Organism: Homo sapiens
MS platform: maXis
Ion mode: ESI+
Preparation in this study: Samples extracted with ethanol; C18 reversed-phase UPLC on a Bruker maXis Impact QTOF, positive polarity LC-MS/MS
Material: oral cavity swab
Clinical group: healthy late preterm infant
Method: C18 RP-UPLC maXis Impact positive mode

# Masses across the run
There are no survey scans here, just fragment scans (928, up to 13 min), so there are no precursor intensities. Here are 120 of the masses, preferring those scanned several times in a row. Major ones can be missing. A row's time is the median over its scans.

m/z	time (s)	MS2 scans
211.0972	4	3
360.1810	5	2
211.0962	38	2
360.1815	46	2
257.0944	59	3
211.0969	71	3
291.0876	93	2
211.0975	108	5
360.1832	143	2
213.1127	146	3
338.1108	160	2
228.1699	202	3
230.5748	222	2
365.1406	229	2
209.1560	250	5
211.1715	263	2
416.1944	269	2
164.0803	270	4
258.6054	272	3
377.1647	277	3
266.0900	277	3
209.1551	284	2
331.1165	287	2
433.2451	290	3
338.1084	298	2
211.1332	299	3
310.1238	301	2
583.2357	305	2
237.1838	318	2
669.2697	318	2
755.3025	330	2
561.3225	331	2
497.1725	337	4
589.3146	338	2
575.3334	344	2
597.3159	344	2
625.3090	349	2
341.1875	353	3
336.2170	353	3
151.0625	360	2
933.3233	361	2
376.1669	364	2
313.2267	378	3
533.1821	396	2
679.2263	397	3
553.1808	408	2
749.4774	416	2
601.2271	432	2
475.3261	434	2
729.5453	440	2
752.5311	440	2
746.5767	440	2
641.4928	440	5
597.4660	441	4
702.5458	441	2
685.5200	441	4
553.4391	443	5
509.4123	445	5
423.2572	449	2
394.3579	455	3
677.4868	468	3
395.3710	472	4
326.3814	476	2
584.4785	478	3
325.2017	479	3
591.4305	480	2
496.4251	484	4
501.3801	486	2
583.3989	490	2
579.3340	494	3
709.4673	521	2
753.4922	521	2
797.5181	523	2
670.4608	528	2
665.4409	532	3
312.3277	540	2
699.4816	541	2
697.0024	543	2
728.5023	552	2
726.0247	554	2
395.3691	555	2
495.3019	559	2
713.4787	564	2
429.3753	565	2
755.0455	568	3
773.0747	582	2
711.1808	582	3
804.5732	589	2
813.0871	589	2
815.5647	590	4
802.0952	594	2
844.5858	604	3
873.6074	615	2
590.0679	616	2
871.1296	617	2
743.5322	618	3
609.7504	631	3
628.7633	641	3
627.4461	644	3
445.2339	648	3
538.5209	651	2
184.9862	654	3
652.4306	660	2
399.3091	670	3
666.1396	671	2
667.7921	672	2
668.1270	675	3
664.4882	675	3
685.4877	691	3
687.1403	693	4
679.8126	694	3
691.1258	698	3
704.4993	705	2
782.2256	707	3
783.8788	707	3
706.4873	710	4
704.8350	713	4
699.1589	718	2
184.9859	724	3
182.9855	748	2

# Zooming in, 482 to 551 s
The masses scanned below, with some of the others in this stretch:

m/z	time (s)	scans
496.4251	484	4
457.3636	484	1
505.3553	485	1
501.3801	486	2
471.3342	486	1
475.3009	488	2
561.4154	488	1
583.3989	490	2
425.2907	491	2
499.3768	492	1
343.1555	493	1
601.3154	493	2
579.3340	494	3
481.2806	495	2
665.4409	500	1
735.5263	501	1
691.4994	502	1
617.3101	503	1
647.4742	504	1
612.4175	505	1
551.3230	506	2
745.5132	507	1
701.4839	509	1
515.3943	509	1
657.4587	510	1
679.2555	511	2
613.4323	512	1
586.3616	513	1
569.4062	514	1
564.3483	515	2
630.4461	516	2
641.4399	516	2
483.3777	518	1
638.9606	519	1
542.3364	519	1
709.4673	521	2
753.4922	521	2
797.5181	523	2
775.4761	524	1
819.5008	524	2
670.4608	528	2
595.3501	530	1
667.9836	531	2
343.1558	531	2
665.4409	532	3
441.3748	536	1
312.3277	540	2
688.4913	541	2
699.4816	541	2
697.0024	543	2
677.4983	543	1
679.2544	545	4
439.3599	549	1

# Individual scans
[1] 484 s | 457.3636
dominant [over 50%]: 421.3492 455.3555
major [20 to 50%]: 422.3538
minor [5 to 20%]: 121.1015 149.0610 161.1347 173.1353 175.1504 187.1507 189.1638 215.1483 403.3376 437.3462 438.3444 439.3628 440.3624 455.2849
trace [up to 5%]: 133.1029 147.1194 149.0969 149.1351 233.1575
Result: Tentative composition C30H47O3+. The selected precursor is its M+2 isotope peak.

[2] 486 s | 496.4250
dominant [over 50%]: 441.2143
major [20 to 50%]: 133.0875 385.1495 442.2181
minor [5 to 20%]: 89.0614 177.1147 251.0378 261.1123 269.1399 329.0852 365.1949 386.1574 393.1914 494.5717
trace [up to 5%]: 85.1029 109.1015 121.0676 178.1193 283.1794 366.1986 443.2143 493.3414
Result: Tentative composition C26H58NO7+. This scan alone may not settle the call. Much of the strong signal is not assigned to this ion.

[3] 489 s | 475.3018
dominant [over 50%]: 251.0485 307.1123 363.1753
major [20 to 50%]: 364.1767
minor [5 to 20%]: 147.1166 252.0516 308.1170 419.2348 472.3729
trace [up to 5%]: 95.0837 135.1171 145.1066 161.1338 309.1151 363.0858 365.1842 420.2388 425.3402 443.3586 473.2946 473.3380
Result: Likely formula C28H43O4P ([M+H]+, ion C28H44O4P+). Estimated probability 0.89. Class: Organic phosphoric acids and derivatives.
Assigned peaks:
147.1166: C11H15+
307.1123: C16H20O4P+ loss of C12H24
363.1753: C20H28O4P+ loss of C8H16
419.2348: C24H36O4P+ loss of C4H8

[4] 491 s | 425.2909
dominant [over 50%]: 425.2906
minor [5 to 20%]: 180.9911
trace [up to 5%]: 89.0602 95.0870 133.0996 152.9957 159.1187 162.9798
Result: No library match. No formula scored well. Small ions: 95.0870 C7H11+, 89.0602 C4H9O2+. Possible markers: 89.0602 (polyethylene glycol unit).

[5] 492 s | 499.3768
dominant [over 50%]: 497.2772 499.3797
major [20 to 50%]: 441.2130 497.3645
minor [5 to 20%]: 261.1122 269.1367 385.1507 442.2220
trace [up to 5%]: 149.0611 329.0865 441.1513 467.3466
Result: Tentative composition C30H52NaO4+. This scan alone may not settle the call.

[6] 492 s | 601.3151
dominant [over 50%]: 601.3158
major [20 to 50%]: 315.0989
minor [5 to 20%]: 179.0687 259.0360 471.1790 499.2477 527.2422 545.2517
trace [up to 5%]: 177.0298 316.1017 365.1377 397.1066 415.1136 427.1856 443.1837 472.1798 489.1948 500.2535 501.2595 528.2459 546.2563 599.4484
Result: Likely formula C28H51O10P ([M+Na]+, ion C28H51NaO10P+). This scan alone may not settle the call. Estimated probability 0.75.
Assigned peaks:
177.0298: C4H11NaO4P+
179.0687: C8H12NaO3+
415.1136: C16H25NaO9P+ loss of C12H26O
427.1856: C19H33NaO7P+ loss of C9H18O3
443.1837: C19H33NaO8P+ loss of C9H18O2
471.1790: C20H33NaO9P+ loss of C8H18O
527.2422: C24H41NaO9P+ loss of C4H10O
545.2517: C24H43NaO10P+ loss of C4H8
601.3158: precursor

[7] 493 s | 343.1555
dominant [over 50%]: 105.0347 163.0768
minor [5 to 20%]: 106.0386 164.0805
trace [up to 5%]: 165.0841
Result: [M+H]+ of C20H22O5; best candidate, uncertain: Di(propylene glycol) dibenzoate, CC(COCC(C)OC(=O)c1ccccc1)OC(=O)c1ccccc1. Estimated probability 0.61. Class: Benzene and substituted derivatives.
Structure candidates for C20H22O5 [M+H]+, most likely first:
Di(propylene glycol) dibenzoate, CC(COCC(C)OC(=O)c1ccccc1)OC(=O)c1ccccc1 (0.61)
2-(2-benzoyloxypropoxy)propyl benzoate, CC(COC(=O)c1ccccc1)OCC(C)OC(=O)c1ccccc1 (0.11)
3-(3-benzoyloxypropoxy)propyl benzoate, O=C(OCCCOCCCOC(=O)c1ccccc1)c1ccccc1 (0.10)
2-(1-benzoyloxypropan-2-yloxy)propyl benzoate, CC(COC(=O)c1ccccc1)OC(C)COC(=O)c1ccccc1 (0.09)
other (0.09)
Assigned peaks:
105.0347: C7H5O+
163.0768: C10H11O2+ loss of C10H12O3

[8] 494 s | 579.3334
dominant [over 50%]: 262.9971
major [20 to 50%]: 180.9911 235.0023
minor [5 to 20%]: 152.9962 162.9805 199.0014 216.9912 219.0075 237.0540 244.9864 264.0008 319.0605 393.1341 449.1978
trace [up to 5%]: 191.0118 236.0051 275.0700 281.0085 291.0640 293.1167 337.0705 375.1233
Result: Comes out with scan 6, and together they fit one molecule, C28H51O10P, as [M+Na]+ there and [M+H]+ here. The ion is then C28H52O10P+.
Structure candidates for C28H51O10P [M+H]+, most likely first:
CCCCOC(=O)CC(C(=O)OCCCC)P(=O)(OCCCC)C(CC(=O)OCCCC)C(=O)OCCCC (in silico) (0.13)
other (0.87)
Assigned peaks:
152.9962: C3H6O5P+
162.9805: C4H4O5P+
180.9911: C4H6O6P+
199.0014: C4H8O7P+
216.9912: C7H6O6P+
244.9864: C8H6O7P+
393.1341: C16H26O9P+ loss of C12H26O
449.1978: C20H34O9P+ loss of C8H18O

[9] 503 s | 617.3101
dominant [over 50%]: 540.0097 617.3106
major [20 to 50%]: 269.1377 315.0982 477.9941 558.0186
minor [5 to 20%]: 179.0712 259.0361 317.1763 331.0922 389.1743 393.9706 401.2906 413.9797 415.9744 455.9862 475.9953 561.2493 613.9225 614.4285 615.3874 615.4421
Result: Tentative composition C28H51NaO11P+.

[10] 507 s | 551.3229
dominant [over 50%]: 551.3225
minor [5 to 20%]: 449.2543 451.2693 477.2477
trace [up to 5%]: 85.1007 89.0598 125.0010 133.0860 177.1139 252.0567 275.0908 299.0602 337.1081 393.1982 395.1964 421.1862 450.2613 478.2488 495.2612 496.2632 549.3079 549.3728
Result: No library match. No formula scored well. Precursor loses C4H8 to 495.2612. Small ions: 89.0598 C4H9O2+, 85.1007 C6H13+. Possible markers: 89.0598 (polyethylene glycol unit).

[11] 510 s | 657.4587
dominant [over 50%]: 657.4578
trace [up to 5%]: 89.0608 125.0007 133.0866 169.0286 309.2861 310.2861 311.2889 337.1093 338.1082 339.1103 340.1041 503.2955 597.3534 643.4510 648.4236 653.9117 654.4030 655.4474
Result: Tentative composition C34H66NaO10+. This scan alone may not settle the call.

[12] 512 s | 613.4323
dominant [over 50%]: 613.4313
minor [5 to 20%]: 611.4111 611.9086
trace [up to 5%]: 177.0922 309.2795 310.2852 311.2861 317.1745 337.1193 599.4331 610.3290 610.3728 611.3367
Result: Tentative composition C32H62NaO9+. This ion alone may not settle the call.

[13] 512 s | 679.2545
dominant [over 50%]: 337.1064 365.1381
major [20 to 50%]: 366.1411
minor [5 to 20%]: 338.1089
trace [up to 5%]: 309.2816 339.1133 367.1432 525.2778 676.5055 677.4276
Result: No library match. Candidate ion formulas, none certain: C40H39O10+ 0.12.

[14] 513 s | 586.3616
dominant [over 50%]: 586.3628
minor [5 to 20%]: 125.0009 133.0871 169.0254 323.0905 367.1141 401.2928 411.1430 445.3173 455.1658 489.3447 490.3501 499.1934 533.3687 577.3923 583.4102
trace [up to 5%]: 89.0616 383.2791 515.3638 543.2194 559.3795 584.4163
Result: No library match. No formula scored well. Precursor loses C8H13NO5 to 383.2791. Small ions: 89.0616 C4H9O2+. Possible markers: 89.0616 (polyethylene glycol unit).

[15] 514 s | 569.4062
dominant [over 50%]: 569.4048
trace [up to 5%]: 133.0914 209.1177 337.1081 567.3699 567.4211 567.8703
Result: Tentative composition C30H58NaO8+. This ion alone may not settle the call.

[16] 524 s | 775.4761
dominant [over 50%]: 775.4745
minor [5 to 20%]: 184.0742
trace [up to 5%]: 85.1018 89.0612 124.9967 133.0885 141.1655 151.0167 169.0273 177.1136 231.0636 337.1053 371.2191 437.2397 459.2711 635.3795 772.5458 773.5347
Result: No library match. No formula scored well. Small ions: 141.1655 C10H21+, 89.0612 C4H9O2+, 85.1018 C6H13+. Possible markers: 89.0612 (polyethylene glycol unit).

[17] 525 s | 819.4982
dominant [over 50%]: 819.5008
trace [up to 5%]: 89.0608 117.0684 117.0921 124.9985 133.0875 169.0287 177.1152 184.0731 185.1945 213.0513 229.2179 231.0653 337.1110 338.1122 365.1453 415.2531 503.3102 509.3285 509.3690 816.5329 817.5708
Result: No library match. No formula scored well. Small ions: 89.0608 C4H9O2+. Possible markers: 89.0608 (polyethylene glycol unit).

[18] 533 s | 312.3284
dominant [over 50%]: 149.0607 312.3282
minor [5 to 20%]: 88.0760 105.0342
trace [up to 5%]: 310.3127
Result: Composition C20H42NO+; not identified further. This scan alone may not settle the call.

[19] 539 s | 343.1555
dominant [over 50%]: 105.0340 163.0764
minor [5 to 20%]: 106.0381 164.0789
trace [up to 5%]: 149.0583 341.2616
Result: [M+H]+ of C20H22O5; best candidate, uncertain: Di(propylene glycol) dibenzoate, CC(COCC(C)OC(=O)c1ccccc1)OC(=O)c1ccccc1. Estimated probability 0.61. Class: Benzene and substituted derivatives.
Structure candidates for C20H22O5 [M+H]+, most likely first:
Di(propylene glycol) dibenzoate, CC(COCC(C)OC(=O)c1ccccc1)OC(=O)c1ccccc1 (0.61)
2-(2-benzoyloxypropoxy)propyl benzoate, CC(COC(=O)c1ccccc1)OCC(C)OC(=O)c1ccccc1 (0.11)
3-(3-benzoyloxypropoxy)propyl benzoate, O=C(OCCCOCCCOC(=O)c1ccccc1)c1ccccc1 (0.10)
2-(1-benzoyloxypropan-2-yloxy)propyl benzoate, CC(COC(=O)c1ccccc1)OC(C)COC(=O)c1ccccc1 (0.09)
other (0.09)
Assigned peaks:
105.0340: C7H5O+
163.0764: C10H11O2+ loss of C10H12O3

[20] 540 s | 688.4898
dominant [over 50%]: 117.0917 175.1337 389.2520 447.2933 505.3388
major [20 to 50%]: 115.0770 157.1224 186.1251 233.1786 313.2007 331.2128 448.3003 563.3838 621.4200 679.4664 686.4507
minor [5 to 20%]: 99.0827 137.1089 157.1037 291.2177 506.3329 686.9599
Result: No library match. No formula scored well. Small ions: 137.1089 C8H13N2+, 99.0827 C6H11O+.

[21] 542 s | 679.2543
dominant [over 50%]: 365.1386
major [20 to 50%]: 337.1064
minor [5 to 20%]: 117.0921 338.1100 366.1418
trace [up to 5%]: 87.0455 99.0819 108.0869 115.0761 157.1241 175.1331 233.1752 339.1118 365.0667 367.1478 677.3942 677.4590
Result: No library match. Candidate ion formulas, none certain: C40H39O10+ 0.23.

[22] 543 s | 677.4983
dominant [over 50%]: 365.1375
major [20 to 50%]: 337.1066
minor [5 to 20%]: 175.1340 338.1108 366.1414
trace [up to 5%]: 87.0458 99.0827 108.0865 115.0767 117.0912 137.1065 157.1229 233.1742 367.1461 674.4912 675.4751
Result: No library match. Candidate ion formulas, none certain: C38H70NaO8+ 0.13.

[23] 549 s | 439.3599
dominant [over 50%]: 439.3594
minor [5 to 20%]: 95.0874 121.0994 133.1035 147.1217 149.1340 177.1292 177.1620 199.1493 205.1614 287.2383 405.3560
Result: Composition C30H47O2+; not identified further. Estimated probability 0.97. Class: Prenol lipids. This scan alone may not settle the call.
Structure candidates for C30H46O2 [M+H]+, most likely first:
CC1=CCC2(C)CCC3(C)C(=CC(=O)C4C5(C)CCC(O)C(C)(C)C5CCC43C)C2C1C (0.05)
Olean-12-ene-3,11-dione, CC1(C)CCC2(C)CCC3(C)C(=CC(=O)C4C5(C)CCC(=O)C(C)(C)C5CCC43C)C2C1 (0.04)
CC1(CO)CCC2(C)CCC3(C)C(=CC(=O)C4C5(C)CC=CC(C)(C)C5CCC43C)C2C1 (0.03)
other (0.88)
Assigned peaks:
95.0874: C7H11+
133.1035: C10H13+
149.1340: C11H17+
177.1292: C12H17O+
199.1493: C15H19+
205.1614: C14H21O+
287.2383: C20H31O+ loss of C10H16O
439.3594: precursor

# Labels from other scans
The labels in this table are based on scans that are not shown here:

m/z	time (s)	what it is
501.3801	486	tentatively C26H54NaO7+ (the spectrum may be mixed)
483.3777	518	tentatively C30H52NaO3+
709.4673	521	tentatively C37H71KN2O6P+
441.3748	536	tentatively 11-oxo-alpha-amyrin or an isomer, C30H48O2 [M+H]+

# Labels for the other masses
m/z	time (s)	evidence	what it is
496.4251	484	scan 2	tentatively C26H58NO7+ (the spectrum may be mixed)
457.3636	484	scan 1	perhaps an isotope peak of C30H47O3+
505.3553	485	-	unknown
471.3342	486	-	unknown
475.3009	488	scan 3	probably C28H43O4P [M+H]+
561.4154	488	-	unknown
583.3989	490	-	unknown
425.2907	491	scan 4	unknown
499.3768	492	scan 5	tentatively C30H52NaO4+
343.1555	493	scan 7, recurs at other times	tentatively Di(propylene glycol) dibenzoate, C20H22O5 [M+H]+, usually a lab contaminant (perhaps background, or a peak's tail)
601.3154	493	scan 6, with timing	probably [M+Na]+ of the molecule that gives 579.3340 (C28H51O10P)
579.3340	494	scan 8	probably C28H51O10P [M+H]+
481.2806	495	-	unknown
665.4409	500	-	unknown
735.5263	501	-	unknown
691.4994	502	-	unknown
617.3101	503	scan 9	tentatively C28H51NaO11P+
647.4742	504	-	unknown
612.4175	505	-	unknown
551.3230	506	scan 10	unknown
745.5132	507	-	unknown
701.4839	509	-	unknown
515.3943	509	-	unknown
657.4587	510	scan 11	tentatively C34H66NaO10+
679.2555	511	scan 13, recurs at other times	unknown (perhaps background, or a peak's tail)
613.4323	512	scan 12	tentatively C32H62NaO9+
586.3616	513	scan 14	unknown
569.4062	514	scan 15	tentatively C30H58NaO8+
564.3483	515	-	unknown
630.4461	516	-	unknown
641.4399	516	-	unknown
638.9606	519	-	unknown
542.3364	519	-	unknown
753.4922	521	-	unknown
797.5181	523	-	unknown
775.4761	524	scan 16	unknown
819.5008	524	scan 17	unknown
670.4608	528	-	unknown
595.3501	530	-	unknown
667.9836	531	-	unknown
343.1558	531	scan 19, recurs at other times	tentatively Di(propylene glycol) dibenzoate, C20H22O5 [M+H]+, usually a lab contaminant (perhaps background, or a peak's tail)
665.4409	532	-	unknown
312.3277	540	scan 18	probably C20H42NO+
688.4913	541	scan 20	unknown
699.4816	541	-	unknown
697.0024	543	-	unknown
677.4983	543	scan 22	unknown
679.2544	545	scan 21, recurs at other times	unknown (perhaps background, or a peak's tail)
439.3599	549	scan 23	probably C30H47O2+

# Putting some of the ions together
- At 494 s, 2 masses probably come from one molecule, C28H51O10P: 579.3340 [M+H]+ and 601.3154 [M+Na]+.